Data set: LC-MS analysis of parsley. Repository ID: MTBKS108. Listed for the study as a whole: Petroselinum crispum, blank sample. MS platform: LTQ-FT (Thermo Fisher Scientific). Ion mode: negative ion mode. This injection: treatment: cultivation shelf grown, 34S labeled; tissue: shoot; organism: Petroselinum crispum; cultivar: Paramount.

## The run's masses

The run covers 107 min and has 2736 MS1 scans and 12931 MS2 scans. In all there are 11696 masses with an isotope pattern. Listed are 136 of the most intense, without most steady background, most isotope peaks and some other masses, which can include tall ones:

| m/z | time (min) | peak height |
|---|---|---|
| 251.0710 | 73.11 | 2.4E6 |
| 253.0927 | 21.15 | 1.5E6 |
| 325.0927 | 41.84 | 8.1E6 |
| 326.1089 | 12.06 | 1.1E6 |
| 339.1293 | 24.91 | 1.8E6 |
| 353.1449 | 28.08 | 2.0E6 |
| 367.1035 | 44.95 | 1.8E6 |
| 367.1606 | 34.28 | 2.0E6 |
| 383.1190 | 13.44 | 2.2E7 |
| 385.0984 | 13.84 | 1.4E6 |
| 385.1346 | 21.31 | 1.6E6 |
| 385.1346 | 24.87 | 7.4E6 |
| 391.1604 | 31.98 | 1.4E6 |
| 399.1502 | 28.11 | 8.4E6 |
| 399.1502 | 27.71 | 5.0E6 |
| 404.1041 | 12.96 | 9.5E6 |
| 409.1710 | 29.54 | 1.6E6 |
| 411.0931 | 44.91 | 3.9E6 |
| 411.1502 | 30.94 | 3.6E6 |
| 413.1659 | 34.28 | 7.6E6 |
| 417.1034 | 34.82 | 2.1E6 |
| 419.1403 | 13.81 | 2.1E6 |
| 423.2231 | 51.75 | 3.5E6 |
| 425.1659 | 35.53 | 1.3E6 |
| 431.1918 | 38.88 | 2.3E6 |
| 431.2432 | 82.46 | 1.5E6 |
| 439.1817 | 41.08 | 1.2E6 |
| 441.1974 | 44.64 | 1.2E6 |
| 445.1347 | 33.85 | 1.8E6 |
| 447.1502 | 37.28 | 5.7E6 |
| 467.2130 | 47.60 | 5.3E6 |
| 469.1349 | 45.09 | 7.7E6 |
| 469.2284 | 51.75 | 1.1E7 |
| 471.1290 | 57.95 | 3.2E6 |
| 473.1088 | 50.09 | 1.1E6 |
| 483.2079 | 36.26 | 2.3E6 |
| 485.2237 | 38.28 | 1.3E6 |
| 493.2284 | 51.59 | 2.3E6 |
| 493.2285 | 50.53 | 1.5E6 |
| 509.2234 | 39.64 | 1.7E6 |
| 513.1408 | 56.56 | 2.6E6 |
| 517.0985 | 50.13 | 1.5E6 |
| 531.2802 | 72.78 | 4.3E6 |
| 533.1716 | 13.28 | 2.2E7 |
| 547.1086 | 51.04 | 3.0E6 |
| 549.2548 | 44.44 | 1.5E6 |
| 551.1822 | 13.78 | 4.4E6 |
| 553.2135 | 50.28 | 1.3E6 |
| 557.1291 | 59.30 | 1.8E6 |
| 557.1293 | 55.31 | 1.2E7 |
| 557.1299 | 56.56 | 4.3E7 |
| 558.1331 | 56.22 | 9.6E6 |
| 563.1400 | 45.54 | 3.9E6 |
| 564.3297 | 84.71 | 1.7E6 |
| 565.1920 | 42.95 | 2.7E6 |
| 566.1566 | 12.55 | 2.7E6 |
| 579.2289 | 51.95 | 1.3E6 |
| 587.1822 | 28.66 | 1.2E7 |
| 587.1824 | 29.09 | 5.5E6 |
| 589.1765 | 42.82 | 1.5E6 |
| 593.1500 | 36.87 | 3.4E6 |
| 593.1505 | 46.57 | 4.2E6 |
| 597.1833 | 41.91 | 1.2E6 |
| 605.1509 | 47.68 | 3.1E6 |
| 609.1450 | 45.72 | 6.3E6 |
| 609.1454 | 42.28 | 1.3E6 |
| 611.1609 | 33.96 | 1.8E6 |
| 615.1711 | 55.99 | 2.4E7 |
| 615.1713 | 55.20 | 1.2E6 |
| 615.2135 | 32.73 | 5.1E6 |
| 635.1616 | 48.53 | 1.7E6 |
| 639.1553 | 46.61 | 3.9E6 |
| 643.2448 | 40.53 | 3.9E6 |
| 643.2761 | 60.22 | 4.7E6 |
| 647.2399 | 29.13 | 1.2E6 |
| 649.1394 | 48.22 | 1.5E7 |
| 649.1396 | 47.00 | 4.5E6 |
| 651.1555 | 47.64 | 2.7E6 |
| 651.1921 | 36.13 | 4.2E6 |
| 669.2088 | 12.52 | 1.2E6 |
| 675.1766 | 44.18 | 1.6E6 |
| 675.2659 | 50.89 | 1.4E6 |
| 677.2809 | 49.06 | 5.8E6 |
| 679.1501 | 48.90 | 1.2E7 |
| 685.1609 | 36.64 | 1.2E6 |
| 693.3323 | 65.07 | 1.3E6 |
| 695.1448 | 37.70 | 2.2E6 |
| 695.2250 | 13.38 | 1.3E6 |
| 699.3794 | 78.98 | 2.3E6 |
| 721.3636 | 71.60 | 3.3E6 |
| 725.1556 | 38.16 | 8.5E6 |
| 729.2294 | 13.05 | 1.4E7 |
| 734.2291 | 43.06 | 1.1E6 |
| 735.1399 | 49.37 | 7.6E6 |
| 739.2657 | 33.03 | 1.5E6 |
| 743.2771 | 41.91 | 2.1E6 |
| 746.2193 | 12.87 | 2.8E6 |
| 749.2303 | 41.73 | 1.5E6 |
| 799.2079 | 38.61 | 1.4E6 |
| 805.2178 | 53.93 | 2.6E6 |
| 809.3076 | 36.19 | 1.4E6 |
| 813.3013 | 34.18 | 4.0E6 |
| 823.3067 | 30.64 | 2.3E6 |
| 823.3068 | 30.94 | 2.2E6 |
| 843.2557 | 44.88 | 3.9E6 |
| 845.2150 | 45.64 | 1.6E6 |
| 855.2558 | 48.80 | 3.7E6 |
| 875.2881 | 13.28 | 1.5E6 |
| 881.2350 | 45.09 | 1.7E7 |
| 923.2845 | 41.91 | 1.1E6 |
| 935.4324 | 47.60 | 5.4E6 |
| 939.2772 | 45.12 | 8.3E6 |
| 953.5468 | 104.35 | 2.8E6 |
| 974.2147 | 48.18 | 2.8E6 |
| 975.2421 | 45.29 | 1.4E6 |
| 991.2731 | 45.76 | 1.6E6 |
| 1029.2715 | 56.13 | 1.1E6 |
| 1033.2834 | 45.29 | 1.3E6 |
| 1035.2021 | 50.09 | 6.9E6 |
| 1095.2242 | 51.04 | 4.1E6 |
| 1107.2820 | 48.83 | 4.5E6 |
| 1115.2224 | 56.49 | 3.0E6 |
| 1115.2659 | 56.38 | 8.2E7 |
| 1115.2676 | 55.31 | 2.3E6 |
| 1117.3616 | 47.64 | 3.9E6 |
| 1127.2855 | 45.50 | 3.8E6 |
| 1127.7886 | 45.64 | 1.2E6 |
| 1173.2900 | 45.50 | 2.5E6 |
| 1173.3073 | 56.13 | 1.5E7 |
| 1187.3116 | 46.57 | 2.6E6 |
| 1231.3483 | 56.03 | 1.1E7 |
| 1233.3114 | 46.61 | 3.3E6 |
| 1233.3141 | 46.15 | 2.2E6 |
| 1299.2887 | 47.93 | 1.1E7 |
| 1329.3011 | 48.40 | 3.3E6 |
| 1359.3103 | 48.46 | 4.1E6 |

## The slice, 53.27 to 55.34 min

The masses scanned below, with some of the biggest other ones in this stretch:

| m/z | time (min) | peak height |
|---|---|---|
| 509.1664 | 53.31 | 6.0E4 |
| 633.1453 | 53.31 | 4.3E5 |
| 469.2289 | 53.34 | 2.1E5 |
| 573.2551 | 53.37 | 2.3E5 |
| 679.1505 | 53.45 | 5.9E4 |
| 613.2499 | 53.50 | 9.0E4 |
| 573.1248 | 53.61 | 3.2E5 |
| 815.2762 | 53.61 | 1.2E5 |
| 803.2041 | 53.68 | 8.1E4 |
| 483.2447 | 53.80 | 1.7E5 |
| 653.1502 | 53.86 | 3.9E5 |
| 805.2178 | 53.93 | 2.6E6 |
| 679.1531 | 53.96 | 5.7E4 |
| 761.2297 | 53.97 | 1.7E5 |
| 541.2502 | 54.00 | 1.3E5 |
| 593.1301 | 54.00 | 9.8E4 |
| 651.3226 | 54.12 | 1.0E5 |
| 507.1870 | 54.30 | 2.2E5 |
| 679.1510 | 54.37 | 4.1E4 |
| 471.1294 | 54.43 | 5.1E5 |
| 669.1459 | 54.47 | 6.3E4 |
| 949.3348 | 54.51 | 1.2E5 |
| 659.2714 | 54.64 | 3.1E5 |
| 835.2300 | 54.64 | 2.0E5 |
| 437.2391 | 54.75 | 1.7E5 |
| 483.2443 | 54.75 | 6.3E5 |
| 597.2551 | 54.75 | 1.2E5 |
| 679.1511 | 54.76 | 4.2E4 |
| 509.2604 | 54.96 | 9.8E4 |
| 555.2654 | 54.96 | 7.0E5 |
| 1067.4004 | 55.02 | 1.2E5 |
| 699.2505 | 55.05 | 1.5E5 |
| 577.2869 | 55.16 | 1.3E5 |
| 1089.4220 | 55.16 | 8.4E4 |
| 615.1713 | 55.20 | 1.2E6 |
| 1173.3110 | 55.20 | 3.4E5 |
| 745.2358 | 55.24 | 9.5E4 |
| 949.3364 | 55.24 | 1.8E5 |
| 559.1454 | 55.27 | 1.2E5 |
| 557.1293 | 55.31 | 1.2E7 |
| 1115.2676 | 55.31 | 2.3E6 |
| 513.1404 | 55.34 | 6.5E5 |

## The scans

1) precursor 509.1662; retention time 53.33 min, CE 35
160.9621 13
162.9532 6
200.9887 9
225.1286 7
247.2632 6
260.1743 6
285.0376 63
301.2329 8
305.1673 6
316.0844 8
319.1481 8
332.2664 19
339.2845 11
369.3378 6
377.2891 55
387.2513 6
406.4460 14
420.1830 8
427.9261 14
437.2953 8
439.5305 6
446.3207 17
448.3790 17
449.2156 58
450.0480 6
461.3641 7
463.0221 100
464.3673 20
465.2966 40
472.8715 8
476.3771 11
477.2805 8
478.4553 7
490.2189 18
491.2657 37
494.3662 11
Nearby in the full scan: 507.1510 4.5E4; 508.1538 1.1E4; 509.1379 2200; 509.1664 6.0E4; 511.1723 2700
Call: Best ion formula, uncertain: C24H29O12-. Some main peaks are unassigned, so the spectrum may be mixed.

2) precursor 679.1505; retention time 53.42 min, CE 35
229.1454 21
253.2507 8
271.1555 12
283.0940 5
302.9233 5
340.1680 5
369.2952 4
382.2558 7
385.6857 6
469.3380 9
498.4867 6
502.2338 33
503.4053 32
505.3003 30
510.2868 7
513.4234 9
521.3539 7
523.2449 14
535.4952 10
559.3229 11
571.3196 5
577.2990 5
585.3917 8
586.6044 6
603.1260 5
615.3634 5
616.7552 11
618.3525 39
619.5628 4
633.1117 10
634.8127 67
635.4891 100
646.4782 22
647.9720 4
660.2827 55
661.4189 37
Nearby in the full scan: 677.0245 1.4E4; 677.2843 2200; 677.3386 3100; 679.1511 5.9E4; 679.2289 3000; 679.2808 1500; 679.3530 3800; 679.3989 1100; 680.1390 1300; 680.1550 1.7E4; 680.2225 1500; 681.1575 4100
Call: Best ion formula, uncertain: C30H31O18-. Some main peaks are unassigned, so the spectrum may be mixed.

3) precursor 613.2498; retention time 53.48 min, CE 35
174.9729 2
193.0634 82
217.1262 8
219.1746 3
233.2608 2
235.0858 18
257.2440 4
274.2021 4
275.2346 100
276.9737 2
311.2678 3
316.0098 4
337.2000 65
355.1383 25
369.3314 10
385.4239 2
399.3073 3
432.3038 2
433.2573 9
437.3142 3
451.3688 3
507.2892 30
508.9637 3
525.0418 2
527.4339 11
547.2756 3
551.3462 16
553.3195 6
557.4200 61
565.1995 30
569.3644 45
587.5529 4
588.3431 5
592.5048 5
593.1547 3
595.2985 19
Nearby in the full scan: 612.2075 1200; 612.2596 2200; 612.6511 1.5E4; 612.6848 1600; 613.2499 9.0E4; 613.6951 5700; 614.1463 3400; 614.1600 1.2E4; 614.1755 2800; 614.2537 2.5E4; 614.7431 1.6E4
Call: Candidate ion formulas, none certain: C24H46N4O8PS2-, score 0.17.

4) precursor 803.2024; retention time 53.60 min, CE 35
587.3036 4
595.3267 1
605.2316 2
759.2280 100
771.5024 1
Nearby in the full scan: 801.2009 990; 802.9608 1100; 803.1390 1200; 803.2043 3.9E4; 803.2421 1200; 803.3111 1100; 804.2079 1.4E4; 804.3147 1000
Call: Best ion formula, uncertain: C37H39O20-. This scan alone may not settle the call. Some main peaks are unassigned, so the spectrum may be mixed.

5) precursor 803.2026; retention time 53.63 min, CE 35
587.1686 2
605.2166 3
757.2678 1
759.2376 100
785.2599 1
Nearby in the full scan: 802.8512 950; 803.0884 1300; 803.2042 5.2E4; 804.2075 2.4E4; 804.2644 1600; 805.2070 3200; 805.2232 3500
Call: Best ion formula, uncertain: C37H39O20-. This scan alone may not settle the call. Some main peaks are unassigned, so the spectrum may be mixed.

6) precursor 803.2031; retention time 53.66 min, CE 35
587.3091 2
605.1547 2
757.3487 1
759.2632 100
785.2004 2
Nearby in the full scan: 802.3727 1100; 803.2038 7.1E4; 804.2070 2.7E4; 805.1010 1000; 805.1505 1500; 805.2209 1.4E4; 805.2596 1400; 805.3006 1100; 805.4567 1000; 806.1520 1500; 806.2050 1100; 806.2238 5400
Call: Best ion formula, uncertain: C37H39O20-. Some main peaks are unassigned, so the spectrum may be mixed.

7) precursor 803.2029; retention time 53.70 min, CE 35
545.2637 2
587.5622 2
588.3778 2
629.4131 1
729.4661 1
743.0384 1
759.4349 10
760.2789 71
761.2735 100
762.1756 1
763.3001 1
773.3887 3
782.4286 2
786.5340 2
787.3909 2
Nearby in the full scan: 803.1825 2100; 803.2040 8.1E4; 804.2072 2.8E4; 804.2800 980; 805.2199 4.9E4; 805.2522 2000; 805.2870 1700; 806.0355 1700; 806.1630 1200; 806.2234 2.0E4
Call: Best ion formula, uncertain: C37H39O20-. This scan alone may not settle the call. Some main peaks are unassigned, so the spectrum may be mixed.

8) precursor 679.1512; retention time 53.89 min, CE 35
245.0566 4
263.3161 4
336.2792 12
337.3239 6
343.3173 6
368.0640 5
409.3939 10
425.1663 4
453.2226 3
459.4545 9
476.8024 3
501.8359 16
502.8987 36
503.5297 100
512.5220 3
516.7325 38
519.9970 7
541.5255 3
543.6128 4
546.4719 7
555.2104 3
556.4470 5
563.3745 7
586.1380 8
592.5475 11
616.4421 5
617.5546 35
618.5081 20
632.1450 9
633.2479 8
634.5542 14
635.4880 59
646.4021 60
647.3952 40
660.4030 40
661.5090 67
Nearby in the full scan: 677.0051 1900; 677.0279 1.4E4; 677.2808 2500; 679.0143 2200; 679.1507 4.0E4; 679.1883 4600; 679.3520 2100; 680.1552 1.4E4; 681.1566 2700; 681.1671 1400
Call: Best ion formula, uncertain: C30H31O18-. Some main peaks are unassigned, so the spectrum may be mixed.

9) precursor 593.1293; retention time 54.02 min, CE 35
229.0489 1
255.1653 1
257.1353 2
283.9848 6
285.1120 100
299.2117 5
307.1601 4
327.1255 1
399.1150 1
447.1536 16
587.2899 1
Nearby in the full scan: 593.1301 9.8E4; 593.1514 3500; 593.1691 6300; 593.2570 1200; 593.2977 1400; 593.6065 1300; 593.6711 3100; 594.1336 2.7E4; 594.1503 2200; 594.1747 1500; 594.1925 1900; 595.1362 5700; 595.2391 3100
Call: Candidate ion formulas, none certain: C22H31N2O13P2-, score 0.09.

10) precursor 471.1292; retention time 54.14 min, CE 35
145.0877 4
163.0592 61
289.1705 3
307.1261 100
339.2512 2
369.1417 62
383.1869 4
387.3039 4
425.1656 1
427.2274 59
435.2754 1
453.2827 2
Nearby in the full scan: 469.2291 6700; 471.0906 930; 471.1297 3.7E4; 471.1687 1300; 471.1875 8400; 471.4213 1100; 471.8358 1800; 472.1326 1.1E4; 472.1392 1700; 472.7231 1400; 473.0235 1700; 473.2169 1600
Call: Candidate ion formulas, none certain: C23H21F2N4O3S-, score 0.27.

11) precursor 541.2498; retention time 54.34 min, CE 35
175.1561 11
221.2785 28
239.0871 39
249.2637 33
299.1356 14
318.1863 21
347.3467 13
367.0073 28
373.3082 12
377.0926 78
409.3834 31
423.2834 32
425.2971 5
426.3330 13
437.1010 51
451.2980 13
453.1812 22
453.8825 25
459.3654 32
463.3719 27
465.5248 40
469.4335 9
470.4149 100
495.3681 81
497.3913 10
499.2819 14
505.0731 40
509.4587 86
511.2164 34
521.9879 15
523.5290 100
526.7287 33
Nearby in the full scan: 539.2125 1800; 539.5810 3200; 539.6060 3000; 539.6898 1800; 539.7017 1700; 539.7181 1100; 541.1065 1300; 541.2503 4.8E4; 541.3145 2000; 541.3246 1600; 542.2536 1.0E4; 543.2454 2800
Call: Best ion formula, uncertain: C23H41O14-. Some main peaks are unassigned, so the spectrum may be mixed.

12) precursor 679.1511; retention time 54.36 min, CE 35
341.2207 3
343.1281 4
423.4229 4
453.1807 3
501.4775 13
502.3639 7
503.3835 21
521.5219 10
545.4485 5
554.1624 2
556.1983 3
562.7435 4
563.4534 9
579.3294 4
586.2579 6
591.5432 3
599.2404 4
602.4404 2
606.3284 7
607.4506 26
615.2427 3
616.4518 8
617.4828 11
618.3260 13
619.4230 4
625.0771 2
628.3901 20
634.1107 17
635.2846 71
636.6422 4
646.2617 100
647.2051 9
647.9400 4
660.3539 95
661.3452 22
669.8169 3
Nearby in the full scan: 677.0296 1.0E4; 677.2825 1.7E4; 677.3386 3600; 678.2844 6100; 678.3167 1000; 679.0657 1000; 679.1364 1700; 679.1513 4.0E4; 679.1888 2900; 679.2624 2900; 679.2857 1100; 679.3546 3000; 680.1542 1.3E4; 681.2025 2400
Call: Best ion formula, uncertain: C30H31O18-. Some main peaks are unassigned, so the spectrum may be mixed.

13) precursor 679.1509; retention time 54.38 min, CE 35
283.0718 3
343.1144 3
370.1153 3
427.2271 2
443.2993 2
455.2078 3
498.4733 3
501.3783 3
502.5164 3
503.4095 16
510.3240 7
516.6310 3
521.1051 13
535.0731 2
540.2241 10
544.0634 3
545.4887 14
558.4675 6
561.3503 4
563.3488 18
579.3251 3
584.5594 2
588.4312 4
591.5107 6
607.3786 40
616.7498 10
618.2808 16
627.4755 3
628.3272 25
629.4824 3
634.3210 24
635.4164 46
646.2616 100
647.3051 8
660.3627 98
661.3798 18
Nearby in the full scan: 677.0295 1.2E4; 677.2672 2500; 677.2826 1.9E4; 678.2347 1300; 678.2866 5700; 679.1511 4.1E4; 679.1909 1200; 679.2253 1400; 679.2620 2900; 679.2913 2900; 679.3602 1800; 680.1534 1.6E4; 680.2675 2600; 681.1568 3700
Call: Best ion formula, uncertain: C30H31O18-. Some main peaks are unassigned, so the spectrum may be mixed.

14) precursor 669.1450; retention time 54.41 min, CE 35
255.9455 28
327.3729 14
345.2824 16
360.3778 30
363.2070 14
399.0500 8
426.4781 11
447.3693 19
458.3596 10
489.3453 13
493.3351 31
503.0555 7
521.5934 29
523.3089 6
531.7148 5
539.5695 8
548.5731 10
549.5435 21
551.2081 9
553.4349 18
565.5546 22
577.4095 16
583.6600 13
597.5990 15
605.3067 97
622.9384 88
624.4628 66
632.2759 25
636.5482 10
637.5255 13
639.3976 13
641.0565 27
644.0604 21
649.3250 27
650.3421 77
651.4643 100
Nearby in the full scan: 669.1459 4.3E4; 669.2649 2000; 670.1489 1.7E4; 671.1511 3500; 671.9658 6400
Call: Best ion formula, uncertain: C32H29O16-. Another ion of the same compound would help confirm this. Some main peaks are unassigned, so the spectrum may be mixed.

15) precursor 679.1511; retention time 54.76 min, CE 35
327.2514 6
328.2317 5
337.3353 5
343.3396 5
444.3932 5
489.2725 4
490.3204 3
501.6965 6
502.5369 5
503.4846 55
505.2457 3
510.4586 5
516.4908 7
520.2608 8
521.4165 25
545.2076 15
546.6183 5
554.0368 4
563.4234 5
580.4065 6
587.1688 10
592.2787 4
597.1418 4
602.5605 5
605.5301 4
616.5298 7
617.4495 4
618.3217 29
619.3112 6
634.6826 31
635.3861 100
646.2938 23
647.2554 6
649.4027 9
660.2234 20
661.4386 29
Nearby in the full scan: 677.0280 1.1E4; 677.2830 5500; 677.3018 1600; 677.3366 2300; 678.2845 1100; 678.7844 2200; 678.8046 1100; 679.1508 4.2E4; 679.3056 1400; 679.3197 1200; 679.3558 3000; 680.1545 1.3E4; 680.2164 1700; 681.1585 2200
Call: Best ion formula, uncertain: C30H31O18-. Some main peaks are unassigned, so the spectrum may be mixed.

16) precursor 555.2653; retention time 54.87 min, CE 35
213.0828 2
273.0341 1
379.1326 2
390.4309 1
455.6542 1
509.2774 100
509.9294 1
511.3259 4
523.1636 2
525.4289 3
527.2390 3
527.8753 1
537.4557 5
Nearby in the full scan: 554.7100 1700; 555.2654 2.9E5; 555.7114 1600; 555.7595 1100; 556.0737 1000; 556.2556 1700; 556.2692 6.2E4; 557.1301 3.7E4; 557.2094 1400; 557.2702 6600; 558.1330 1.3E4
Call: Candidate ion formulas, none certain: C32H38F3N2OS-, score 0.28.

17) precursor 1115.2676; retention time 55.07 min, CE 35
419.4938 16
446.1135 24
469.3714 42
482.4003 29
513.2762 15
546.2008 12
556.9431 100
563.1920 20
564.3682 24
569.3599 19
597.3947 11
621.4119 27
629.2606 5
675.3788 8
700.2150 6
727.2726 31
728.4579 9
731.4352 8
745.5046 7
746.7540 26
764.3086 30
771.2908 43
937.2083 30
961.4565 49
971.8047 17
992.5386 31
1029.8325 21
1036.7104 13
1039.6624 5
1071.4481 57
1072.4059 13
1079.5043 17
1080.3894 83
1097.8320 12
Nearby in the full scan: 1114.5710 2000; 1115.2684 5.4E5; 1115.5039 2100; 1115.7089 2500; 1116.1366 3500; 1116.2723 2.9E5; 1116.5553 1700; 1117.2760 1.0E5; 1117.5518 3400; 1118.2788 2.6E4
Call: Best ion formula, uncertain: C54H51O26-. This scan alone may not settle the call. Some main peaks are unassigned, so the spectrum may be mixed.

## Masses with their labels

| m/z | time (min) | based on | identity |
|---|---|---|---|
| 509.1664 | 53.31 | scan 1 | tentatively C24H29O12- (the spectrum may be mixed) |
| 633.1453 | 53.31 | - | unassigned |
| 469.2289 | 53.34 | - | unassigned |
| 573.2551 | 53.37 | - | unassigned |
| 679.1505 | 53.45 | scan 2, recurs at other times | tentatively C30H31O18- (the spectrum may be mixed) (perhaps background, or a peak's tail) |
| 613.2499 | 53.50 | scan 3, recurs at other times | unassigned (perhaps background, or a peak's tail) |
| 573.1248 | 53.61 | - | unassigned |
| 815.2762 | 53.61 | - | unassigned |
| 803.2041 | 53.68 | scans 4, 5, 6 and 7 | tentatively C37H39O20- (the spectrum may be mixed) |
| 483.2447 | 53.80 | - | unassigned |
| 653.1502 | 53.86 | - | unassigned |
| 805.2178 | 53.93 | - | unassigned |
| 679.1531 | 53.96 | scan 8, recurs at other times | tentatively C30H31O18- (the spectrum may be mixed) (perhaps background, or a peak's tail) |
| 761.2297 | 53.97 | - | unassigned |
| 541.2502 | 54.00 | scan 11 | tentatively C23H41O14- (the spectrum may be mixed) |
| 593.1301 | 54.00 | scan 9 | unassigned |
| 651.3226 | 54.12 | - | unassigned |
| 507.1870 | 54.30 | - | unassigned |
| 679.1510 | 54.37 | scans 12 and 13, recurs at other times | tentatively C30H31O18- (the spectrum may be mixed) (perhaps background, or a peak's tail) |
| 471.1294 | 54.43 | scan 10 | unassigned |
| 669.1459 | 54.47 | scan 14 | tentatively C32H29O16- (the spectrum may be mixed) |
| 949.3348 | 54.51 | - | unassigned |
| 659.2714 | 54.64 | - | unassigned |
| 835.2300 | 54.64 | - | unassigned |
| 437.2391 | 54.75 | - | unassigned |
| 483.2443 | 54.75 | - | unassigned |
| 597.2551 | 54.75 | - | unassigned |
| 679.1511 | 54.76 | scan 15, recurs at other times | tentatively C30H31O18- (the spectrum may be mixed) (perhaps background, or a peak's tail) |
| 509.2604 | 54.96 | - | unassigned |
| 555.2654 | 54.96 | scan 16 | unassigned |
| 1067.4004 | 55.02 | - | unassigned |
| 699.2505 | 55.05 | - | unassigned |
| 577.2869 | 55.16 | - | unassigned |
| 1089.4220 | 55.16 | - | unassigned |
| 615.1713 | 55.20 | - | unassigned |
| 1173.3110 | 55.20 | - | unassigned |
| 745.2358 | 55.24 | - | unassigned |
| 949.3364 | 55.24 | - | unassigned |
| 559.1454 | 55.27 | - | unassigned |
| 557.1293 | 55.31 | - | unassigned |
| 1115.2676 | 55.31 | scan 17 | tentatively C54H51O26- (the spectrum may be mixed) |
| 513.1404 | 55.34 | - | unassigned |